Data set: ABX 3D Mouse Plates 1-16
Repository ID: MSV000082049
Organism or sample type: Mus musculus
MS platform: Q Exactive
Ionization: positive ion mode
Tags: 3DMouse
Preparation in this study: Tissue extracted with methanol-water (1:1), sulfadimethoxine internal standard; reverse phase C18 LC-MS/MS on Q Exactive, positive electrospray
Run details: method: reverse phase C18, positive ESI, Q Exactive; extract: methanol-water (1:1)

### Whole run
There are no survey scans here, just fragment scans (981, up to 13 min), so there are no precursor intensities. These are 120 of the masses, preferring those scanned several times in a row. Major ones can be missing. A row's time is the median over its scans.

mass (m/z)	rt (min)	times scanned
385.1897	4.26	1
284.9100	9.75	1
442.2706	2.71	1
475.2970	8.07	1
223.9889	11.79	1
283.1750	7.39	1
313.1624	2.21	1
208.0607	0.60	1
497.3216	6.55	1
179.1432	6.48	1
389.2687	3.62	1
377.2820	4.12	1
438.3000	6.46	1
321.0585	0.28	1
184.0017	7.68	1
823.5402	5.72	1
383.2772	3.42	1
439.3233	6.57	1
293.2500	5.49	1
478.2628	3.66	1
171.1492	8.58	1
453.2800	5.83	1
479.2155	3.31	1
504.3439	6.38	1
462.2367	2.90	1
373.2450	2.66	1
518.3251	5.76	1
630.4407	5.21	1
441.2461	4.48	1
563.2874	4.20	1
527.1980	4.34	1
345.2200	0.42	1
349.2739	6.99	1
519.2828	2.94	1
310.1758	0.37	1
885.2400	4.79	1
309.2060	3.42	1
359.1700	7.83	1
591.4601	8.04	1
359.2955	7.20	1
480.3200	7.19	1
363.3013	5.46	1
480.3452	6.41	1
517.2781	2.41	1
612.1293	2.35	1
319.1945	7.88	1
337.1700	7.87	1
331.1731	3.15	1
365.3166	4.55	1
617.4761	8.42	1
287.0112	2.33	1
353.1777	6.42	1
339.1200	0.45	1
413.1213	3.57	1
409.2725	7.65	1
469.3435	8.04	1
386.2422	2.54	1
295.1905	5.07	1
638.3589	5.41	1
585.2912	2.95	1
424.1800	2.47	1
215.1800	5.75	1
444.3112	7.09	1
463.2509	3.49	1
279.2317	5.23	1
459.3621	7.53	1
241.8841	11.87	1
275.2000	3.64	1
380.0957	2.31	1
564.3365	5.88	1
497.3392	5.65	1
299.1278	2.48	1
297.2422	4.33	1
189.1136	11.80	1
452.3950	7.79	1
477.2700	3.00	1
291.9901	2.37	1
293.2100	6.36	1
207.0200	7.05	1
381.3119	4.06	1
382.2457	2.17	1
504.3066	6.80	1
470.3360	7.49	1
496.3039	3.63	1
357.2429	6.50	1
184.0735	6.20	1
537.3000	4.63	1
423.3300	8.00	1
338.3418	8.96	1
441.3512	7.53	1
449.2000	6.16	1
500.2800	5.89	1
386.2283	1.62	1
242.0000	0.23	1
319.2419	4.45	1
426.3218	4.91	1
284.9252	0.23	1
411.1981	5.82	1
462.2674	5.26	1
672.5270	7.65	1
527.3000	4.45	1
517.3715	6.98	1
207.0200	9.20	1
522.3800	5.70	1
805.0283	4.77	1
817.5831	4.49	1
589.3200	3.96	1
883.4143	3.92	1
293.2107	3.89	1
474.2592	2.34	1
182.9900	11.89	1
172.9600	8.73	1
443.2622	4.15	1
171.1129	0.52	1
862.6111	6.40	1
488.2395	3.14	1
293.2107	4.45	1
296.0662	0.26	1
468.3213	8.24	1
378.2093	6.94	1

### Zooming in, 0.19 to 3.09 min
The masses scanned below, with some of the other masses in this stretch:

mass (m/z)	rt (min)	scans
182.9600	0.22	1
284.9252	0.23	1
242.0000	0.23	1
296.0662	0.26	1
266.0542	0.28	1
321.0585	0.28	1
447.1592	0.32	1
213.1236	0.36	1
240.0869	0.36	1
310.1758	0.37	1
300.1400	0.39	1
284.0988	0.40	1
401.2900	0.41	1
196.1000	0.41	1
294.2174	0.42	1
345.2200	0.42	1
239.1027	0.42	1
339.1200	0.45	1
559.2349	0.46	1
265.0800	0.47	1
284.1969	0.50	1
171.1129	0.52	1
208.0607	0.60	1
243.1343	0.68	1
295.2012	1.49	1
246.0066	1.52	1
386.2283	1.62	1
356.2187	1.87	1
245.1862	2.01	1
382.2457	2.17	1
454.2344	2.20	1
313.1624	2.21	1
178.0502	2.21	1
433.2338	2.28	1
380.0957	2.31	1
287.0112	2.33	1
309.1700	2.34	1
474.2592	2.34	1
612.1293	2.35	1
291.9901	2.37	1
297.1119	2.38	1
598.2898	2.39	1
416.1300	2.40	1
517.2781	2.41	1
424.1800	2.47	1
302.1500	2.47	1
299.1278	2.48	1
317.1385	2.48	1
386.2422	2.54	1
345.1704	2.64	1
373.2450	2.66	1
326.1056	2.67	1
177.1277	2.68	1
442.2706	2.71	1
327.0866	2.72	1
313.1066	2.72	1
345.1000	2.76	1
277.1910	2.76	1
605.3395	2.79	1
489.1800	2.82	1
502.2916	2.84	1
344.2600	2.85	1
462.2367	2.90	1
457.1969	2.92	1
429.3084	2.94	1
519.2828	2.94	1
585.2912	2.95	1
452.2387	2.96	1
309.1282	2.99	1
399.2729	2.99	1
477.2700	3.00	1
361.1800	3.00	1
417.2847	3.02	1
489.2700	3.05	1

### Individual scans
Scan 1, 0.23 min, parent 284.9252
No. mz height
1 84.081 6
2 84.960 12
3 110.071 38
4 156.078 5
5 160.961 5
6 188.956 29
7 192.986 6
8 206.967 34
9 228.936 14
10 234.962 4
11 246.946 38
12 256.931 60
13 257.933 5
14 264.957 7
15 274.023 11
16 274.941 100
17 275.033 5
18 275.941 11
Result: Reads as inorganic or metal-containing ion.

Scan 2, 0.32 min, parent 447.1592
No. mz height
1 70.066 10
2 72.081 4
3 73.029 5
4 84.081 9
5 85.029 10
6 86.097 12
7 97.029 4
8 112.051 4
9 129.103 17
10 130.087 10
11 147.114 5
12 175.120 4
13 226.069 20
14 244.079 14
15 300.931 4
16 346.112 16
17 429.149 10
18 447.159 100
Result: Ion C16H28N2NaO11+, likely [M+Na]+ of C16H28N2O11; structure open.
Annotated peaks: 447.159 C16H28N2NaO11+ (precursor); 429.149 C16H26N2NaO10+ loss of H2O; 346.112 C12H21NNaO9+ loss of C4H7NO2; 244.079 C8H15NNaO6+; 226.069 C8H13NNaO5+; 147.114 C6H15N2O2+; 130.087 C6H12NO2+; 129.103 C6H13N2O+; 97.029 C5H5O2+; 86.097 C5H12N+; 85.029 C4H5O2+; 84.081 C5H10N+; 73.029 C3H5O2+; 72.081 C4H10N+; 70.066 C4H8N+
Ranked candidates for C16H28N2O11 [M+Na]+: NAGOS-2, CC(=O)NC1C(O)OC(CO)C(OC2OC(CO)C(O)C(O)C2NC(C)=O)C1O (48%); CC(=O)NC1C(O)OC(COC2OC(CO)C(O)C(O)C2NC(C)=O)C(O)C1O (10%); GlcpNAc-(1->3)-GalpNAc, CC(=O)NC1C(OC2C(O)C(CO)OC(O)C2NC(C)=O)OC(CO)C(O)C1O (6%); N-Acetylgalactosaminyl-1-4-N-acetylglucosamine, CC(=O)NC(C=O)C(O)C(OC1OC(CO)C(O)C(O)C1NC(C)=O)C(O)CO (6%); CC(=O)NC1C(O)OC(CO)C(OC2C(CO)OC(O)C(NC(C)=O)C2O)C1O (5%); not listed (25%)

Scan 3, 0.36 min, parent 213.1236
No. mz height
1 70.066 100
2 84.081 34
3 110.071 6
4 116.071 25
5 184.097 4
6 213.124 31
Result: Composition C10H17N2O3+; not identified further. Possibly formed in the source.
Annotated peaks: 213.124 C10H17N2O3+ (precursor); 184.097 C9H14NO3+ loss of CH3N; 116.071 C5H10NO2+ loss of C5H7NO; 84.081 C5H10N+ loss of C5H7NO3; 70.066 C4H8N+ loss of C6H9NO3

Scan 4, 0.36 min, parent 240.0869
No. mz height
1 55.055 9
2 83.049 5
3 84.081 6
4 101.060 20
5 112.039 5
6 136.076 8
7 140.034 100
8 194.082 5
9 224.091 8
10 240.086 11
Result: Ion C11H14NO5+, likely [M+H]+ of C11H13NO5; structure open. Likely class: Pyridines and derivatives.
Annotated peaks: 240.086 C11H14NO5+ (precursor); 194.082 C10H12NO3+ loss of CH2O2; 140.034 C6H6NO3+ loss of C5H8O2; 136.076 C8H10NO+ loss of C3H4O4; 112.039 C5H6NO2+ loss of C6H8O3; 101.060 C5H9O2+ loss of C6H5NO3; 84.081 C5H10N+ loss of C6H4O5; 83.049 C5H7O+ loss of C6H7NO4; 55.055 C4H7+ loss of C7H7NO5

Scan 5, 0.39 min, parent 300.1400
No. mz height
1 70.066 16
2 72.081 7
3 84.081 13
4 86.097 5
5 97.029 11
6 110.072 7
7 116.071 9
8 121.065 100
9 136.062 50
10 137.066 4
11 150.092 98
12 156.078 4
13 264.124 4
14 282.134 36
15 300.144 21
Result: Small ions: 150.092 C9H12NO+, 136.062 C5H6N5+, 121.065 C8H9O+, 116.071 C5H10NO2+, 97.029 C5H5O2+, 86.097 C5H12N+, 84.081 C5H10N+, 72.081 C4H10N+, 70.066 C4H8N+.

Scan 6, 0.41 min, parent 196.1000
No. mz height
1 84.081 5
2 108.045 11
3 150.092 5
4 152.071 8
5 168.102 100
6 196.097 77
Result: Unknown.

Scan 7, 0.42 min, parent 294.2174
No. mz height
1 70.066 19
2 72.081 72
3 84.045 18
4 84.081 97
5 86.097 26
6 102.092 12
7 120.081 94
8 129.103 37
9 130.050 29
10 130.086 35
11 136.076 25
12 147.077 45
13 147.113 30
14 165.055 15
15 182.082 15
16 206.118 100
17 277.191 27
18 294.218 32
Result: Composition C16H28N3O2+; not identified further.
Annotated peaks: 294.218 C16H28N3O2+ (precursor); 277.191 C16H25N2O2+ loss of NH3; 206.118 C12H16NO2+ loss of C4H12N2; 147.113 C6H15N2O2+ loss of C10H13N; 136.076 C8H10NO+ loss of C8H18N2O; 130.086 C6H12NO2+ loss of C10H16N2; 129.103 C6H13N2O+ loss of C10H15NO; 120.081 C8H10N+ loss of C8H18N2O2; 102.092 C5H12NO+ loss of C11H16N2O; 86.097 C5H12N+; 84.081 C5H10N+; 84.045 C4H6NO+; 72.081 C4H10N+; 70.066 C4H8N+

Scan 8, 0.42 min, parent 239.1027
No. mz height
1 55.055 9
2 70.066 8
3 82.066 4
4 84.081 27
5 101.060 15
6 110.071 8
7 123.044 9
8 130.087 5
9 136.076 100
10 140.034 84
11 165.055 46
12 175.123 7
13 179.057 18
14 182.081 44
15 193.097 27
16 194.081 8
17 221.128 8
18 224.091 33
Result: Tentatively Gly-Tyr, NCC(=O)NC(Cc1ccc(O)cc1)C(=O)O or a related isomer (C11H14N2O4, [M+H]+).
Annotated peaks: 194.081 C10H12NO3+ loss of CH3NO; 193.097 C10H13N2O2+ loss of CH2O2; 182.081 C9H12NO3+ loss of C2H3NO; 165.055 C9H9O3+ loss of C2H6N2O; 140.034 C6H6NO3+ loss of C5H9NO; 136.076 C8H10NO+ loss of C3H5NO3; 130.087 C6H12NO2+ loss of C5H3NO2; 123.044 C7H7O2+ loss of C4H8N2O2; 101.060 C5H9O2+ loss of C6H6N2O2; 84.081 C5H10N+ loss of C6H5NO4; 82.066 C5H8N+ loss of C6H7NO4; 70.066 C4H8N+ loss of C7H7NO4; 55.055 C4H7+ loss of C7H8N2O4

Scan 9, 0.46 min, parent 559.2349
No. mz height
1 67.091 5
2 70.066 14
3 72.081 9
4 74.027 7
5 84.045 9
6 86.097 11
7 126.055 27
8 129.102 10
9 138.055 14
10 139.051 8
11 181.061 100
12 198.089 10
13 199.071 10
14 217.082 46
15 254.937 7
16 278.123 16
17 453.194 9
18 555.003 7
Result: Small ions: 139.051 C6H7N2O2+, 138.055 C7H8NO2+, 129.102 C6H13N2O+, 126.055 C6H8NO2+, 86.097 C5H12N+, 84.045 C4H6NO+, 72.081 C4H10N+, 70.066 C4H8N+.

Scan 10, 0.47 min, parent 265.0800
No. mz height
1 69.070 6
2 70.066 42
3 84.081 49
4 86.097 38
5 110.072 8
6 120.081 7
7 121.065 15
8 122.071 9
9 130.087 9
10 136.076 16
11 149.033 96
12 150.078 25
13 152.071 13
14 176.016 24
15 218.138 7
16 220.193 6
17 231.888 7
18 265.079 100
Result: [M+Na]+ of C10H14N2O5; best candidate, uncertain: Thymidine, Cc1cn(C2CC(O)C(CO)O2)c(=O)[nH]c1=O.
Annotated peaks: 265.079 C10H14N2NaO5+ (precursor); 152.071 C8H10NO2+ loss of C2H4NNaO3; 149.033 C5H6N2NaO2+ loss of C5H8O3; 136.076 C8H10NO+ loss of C2H4NNaO4; 130.087 C6H12NO2+ loss of C4H2NNaO3; 121.065 C8H9O+ loss of C2H5N2NaO4; 120.081 C8H10N+ loss of C2H4NNaO5; 86.097 C5H12N+ loss of C5H2NNaO5; 84.081 C5H10N+ loss of C5H4NNaO5; 70.066 C4H8N+ loss of C6H6NNaO5; 69.070 C5H9+ loss of C5H5N2NaO5
Ranked candidates for C10H14N2O5 [M+Na]+: Thymidine, Cc1cn(C2CC(O)C(CO)O2)c(=O)[nH]c1=O (60%); Cc1cn(C2OCC(O)C2CO)c(=O)nc1O (3%); not listed (37%)

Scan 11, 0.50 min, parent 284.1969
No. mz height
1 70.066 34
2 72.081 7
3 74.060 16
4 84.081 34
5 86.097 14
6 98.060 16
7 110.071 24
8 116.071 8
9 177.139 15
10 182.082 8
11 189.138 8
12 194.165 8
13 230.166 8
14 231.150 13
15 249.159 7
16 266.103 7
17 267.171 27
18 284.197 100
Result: Ion formula probably C14H26N3O3+. Another ion of the same compound would help confirm this.
Annotated peaks: 284.197 C14H26N3O3+ (precursor); 267.171 C14H23N2O3+ loss of NH3; 249.159 C14H21N2O2+ loss of H2O + NH3; 231.150 C14H19N2O+ loss of 2 H2O + NH3; 230.166 C14H20N3+ loss of 3 H2O; 194.165 C11H20N3+ loss of C3H6O3; 189.138 C12H17N2+; 182.082 C9H12NO3+ loss of C5H14N2; 177.139 C11H17N2+ loss of C3H9NO3; 116.071 C5H10NO2+ loss of C9H16N2O; 110.071 C5H8N3+ loss of C9H18O3; 98.060 C5H8NO+ loss of C9H18N2O2; 86.097 C5H12N+ loss of C9H14N2O3; 84.081 C5H10N+; 74.060 C3H8NO+; 72.081 C4H10N+; 70.066 C4H8N+

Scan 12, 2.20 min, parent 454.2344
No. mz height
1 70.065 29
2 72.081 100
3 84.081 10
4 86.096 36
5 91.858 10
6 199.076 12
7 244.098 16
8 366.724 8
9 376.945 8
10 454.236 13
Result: Candidate ion formulas, none certain: C25H32N3O5+, score 0.72. If right, neutral C25H31N3O5, [M+H]+. Under C25H32N3O5+: peaks explained: 244.098 C14H14NO3+, 199.076 C13H11O2+, 86.096 C5H12N+, 84.081 C5H10N+, 72.081 C4H10N+, 70.065 C4H8N+.

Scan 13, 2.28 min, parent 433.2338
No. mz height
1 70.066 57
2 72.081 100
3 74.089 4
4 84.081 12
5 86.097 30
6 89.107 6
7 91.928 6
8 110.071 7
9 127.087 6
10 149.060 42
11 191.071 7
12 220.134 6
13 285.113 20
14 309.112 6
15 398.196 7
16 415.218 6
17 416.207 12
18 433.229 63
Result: Neutral losses: NH3 to 416.207. Candidate ion formulas, none certain: C23H33N2O6+, score 0.83. Under C23H33N2O6+: assigned ions: 416.207 C23H30NO6+, 398.196 C23H28NO5+, 285.113 C17H17O4+, 220.134 C13H18NO2+, 191.071 C11H11O3+, 149.060 C9H9O2+, 127.087 C6H11N2O+, 89.107 C4H13N2+, 86.097 C5H12N+, 84.081 C5H10N+, 72.081 C4H10N+, 70.066 C4H8N+.

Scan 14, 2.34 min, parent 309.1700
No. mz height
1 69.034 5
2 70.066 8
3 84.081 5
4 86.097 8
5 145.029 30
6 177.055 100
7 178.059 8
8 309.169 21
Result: Ion C17H25O5+, likely [M+H]+ of C17H24O5; structure open.
Annotated peaks: 309.169 C17H25O5+ (precursor); 177.055 C10H9O3+ loss of C7H16O2; 145.029 C9H5O2+; 69.034 C4H5O+

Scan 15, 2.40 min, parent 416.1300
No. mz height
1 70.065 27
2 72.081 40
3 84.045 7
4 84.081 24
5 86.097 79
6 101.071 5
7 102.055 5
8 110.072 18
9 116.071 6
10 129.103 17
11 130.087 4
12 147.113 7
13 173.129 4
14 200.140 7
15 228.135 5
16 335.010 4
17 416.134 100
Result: Candidate ion formulas, none certain: C16H22N3O10+, score 0.87. If right, neutral C16H21N3O10, [M+H]+. Under C16H22N3O10+: fragment formulas: 228.135 C10H18N3O3+, 200.140 C9H18N3O2+, 173.129 C8H17N2O2+, 147.113 C6H15N2O2+, 130.087 C6H12NO2+, 129.103 C6H13N2O+, 116.071 C5H10NO2+, 110.072 C5H8N3+, 102.055 C4H8NO2+, 101.071 C4H9N2O+, 86.097 C5H12N+, 84.081 C5H10N+, 84.045 C4H6NO+, 72.081 C4H10N+, 70.065 C4H8N+.

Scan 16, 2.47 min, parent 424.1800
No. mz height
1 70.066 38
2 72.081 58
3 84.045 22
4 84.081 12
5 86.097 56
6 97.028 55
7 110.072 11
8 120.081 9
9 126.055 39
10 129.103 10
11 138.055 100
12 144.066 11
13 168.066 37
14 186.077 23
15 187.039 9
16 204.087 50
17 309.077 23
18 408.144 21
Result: Small ions: 168.066 C8H10NO3+, 144.066 C6H10NO3+, 138.055 C7H8NO2+, 129.103 C6H13N2O+, 126.055 C6H8NO2+, 120.081 C8H10N+, 110.072 C5H8N3+, 86.097 C5H12N+, 84.081 C5H10N+, 84.045 C4H6NO+, 72.081 C4H10N+, 70.066 C4H8N+. Candidate ion formulas, none certain: C21H30NO6S+, score 0.09.

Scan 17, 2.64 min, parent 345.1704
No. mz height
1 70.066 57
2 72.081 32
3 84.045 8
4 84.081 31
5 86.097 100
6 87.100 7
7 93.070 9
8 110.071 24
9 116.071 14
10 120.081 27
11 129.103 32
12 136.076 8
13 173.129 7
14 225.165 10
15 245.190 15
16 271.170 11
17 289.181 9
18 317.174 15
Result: Neutral losses: C2H2O3 to 271.170. Small ions: 173.129 C8H17N2O2+, 136.076 C8H10NO+, 129.103 C6H13N2O+, 120.081 C8H10N+, 116.071 C5H10NO2+, 110.071 C5H8N3+, 93.070 C7H9+, 86.097 C5H12N+, 84.081 C5H10N+, 84.045 C4H6NO+, 72.081 C4H10N+, 70.066 C4H8N+.

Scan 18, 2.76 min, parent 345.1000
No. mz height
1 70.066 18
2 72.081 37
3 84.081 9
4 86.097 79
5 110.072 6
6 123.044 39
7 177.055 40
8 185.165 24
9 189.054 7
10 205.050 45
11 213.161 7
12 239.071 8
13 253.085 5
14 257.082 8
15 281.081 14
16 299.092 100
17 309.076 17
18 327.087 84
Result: Small ions: 123.044 C7H7O2+, 110.072 C5H8N3+, 86.097 C5H12N+, 84.081 C5H10N+, 72.081 C4H10N+, 70.066 C4H8N+.

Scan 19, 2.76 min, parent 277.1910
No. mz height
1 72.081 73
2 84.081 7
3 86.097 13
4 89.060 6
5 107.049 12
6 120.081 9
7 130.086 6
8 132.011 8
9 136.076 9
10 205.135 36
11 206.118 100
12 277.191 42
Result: Ion formula probably C16H25N2O2+.
Annotated peaks: 277.191 C16H25N2O2+ (precursor); 206.118 C12H16NO2+ loss of C4H9N; 205.135 C12H17N2O+ loss of C4H8O; 136.076 C8H10NO+ loss of C8H15NO; 130.086 C6H12NO2+ loss of C10H13N; 120.081 C8H10N+ loss of C8H15NO2; 107.049 C7H7O+ loss of C9H18N2O; 86.097 C5H12N+ loss of C11H13NO2; 84.081 C5H10N+ loss of C11H15NO2; 72.081 C4H10N+

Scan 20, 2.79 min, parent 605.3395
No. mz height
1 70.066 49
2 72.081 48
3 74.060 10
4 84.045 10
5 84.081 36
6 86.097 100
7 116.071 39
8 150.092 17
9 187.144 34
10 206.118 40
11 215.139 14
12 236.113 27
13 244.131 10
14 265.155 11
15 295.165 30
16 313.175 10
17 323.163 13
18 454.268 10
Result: Ion C27H49N4O11+, likely [M+H]+ of C27H48N4O11; structure open. A better scan would help confirm this.
Annotated peaks: 454.268 C23H38N2O7+•; 323.163 C19H21N3O2+•; 313.175 C15H25N2O5+; 295.165 C15H23N2O4+; 265.155 C14H21N2O3+; 236.113 C9H18NO6+; 215.139 C10H19N2O3+; 206.118 C12H16NO2+; 187.144 C9H19N2O2+; 150.092 C9H12NO+; 116.071 C5H10NO2+; 86.097 C5H12N+; 84.081 C5H10N+; 84.045 C4H6NO+; 74.060 C3H8NO+; 72.081 C4H10N+; 70.066 C4H8N+

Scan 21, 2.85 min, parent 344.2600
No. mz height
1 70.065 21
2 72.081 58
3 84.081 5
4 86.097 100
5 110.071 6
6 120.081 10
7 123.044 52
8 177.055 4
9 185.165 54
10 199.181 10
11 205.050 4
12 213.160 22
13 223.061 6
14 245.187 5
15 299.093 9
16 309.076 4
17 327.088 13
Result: Small ions: 123.044 C7H7O2+, 120.081 C8H10N+, 110.071 C5H8N3+, 86.097 C5H12N+, 84.081 C5H10N+, 72.081 C4H10N+, 70.065 C4H8N+.

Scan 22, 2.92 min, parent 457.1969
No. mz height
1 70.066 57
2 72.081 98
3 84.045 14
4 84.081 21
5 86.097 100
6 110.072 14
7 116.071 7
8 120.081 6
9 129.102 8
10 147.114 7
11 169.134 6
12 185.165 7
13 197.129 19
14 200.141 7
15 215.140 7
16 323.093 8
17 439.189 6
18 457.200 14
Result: Candidate ion formulas, none certain: C24H29N2O7+, score 0.86. If right, neutral C24H28N2O7, [M+H]+. Under C24H29N2O7+: peaks explained: 439.189 C24H27N2O6+, 323.093 C19H15O5+, 215.140 C10H19N2O3+, 197.129 C10H17N2O2+, 185.165 C10H21N2O+, 169.134 C9H17N2O+, 147.114 C6H15N2O2+, 129.102 C6H13N2O+, 120.081 C8H10N+, 116.071 C5H10NO2+, 86.097 C5H12N+, 84.081 C5H10N+, 84.045 C4H6NO+, 72.081 C4H10N+, 70.066 C4H8N+.

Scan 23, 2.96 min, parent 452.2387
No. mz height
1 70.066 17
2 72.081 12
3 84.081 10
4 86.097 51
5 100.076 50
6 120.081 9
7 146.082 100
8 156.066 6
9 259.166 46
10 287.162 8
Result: Ion C22H34N3O7+, likely [M+H]+ of C22H33N3O7; structure open. Likely class: Carboxylic acids and derivatives.
Annotated peaks: 287.162 C13H23N2O5+ loss of C9H11NO2; 259.166 C12H23N2O4+ loss of C10H11NO3; 156.066 C7H10NO3+; 146.082 C6H12NO3+; 120.081 C8H10N+; 100.076 C5H10NO+; 86.097 C5H12N+; 84.081 C5H10N+; 72.081 C4H10N+; 70.066 C4H8N+

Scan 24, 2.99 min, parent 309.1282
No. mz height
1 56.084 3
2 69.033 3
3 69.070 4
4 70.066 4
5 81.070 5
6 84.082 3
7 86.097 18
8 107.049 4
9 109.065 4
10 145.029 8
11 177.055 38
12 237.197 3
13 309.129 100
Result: Small ions: 109.065 C7H9O+, 86.097 C5H12N+, 84.082 C5H10N+, 81.070 C6H9+, 70.066 C4H8N+, 69.070 C5H9+, 69.033 C4H5O+. Candidate ion formulas, none certain: C15H21N2O3S+, score 0.09.

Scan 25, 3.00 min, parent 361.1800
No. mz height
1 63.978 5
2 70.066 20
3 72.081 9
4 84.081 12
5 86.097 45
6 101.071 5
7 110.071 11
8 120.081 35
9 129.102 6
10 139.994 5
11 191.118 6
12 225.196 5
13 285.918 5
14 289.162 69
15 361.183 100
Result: Small ions: 120.081 C8H10N+, 110.071 C5H8N3+, 101.071 C4H9N2O+, 86.097 C5H12N+, 84.081 C5H10N+, 72.081 C4H10N+, 70.066 C4H8N+.

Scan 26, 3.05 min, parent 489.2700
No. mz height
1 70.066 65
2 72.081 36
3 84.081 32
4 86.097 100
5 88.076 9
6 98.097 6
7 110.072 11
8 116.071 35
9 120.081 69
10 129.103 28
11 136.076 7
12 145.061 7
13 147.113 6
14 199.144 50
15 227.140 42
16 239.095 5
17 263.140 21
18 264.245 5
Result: Ion formula probably C25H37N4O6+. Another ion of the same compound would help confirm this.
Annotated peaks: 264.245 C16H30N3+; 263.140 C14H19N2O3+; 227.140 C11H19N2O3+; 199.144 C10H19N2O2+; 147.113 C6H15N2O2+; 145.061 C5H9N2O3+; 136.076 C8H10NO+; 129.103 C6H13N2O+; 120.081 C8H10N+; 116.071 C5H10NO2+; 110.072 C5H8N3+; 98.097 C6H12N+; 88.076 C4H10NO+; 86.097 C5H12N+; 84.081 C5H10N+; 72.081 C4H10N+; 70.066 C4H8N+

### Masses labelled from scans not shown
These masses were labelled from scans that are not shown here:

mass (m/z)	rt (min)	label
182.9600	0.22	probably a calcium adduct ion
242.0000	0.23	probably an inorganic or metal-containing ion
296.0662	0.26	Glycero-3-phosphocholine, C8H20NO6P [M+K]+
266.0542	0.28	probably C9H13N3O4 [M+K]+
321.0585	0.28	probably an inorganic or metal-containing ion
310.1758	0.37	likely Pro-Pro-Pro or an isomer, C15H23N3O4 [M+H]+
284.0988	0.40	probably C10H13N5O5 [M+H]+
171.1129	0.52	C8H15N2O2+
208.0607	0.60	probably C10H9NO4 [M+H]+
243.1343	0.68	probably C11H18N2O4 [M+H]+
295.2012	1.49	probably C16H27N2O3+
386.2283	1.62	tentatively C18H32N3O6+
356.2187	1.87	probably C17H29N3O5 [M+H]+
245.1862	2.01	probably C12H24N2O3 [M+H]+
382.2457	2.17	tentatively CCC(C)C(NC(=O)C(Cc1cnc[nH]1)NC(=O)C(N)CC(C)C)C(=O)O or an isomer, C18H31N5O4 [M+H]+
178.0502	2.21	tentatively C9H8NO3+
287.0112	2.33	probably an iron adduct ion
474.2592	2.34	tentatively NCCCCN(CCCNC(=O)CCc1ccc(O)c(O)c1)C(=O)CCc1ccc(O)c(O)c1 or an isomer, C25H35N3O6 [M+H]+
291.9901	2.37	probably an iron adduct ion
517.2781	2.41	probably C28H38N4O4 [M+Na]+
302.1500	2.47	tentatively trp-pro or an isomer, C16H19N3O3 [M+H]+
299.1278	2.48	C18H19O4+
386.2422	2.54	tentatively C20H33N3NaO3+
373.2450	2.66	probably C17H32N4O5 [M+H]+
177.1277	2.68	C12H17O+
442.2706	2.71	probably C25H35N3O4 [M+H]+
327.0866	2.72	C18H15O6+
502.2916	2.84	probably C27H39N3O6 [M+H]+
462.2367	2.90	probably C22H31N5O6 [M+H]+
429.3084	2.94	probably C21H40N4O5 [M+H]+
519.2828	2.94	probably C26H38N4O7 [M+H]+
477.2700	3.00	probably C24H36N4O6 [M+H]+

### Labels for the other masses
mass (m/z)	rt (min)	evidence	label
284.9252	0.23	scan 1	probably an inorganic or metal-containing ion
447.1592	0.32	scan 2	probably C16H28N2O11 [M+Na]+
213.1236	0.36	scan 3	C10H17N2O3+
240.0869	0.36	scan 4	probably C11H13NO5 [M+H]+
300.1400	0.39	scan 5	unknown
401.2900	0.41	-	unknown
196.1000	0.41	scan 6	unknown
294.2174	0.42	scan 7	C16H28N3O2+
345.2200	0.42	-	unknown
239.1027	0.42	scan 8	tentatively Gly-Tyr or an isomer, C11H14N2O4 [M+H]+
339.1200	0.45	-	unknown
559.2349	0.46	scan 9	unknown
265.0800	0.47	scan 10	tentatively Thymidine, C10H14N2O5 [M+Na]+
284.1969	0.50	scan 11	tentatively C14H26N3O3+
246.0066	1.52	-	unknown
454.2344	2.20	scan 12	unknown
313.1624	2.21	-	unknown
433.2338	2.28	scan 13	unknown
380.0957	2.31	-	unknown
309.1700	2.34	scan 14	probably C17H24O5 [M+H]+
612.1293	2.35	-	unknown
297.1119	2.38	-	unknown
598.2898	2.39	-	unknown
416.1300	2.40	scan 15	unknown
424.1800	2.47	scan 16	unknown
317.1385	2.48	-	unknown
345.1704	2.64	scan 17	unknown
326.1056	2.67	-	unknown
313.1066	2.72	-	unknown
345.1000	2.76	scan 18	unknown
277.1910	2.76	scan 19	tentatively C16H25N2O2+
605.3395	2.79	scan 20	probably C27H48N4O11 [M+H]+
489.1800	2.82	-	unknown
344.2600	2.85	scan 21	unknown
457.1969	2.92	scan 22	unknown
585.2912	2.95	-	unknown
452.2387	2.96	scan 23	probably C22H33N3O7 [M+H]+
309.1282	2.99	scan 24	unknown
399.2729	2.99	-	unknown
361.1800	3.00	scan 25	unknown
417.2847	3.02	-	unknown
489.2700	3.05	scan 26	tentatively C25H37N4O6+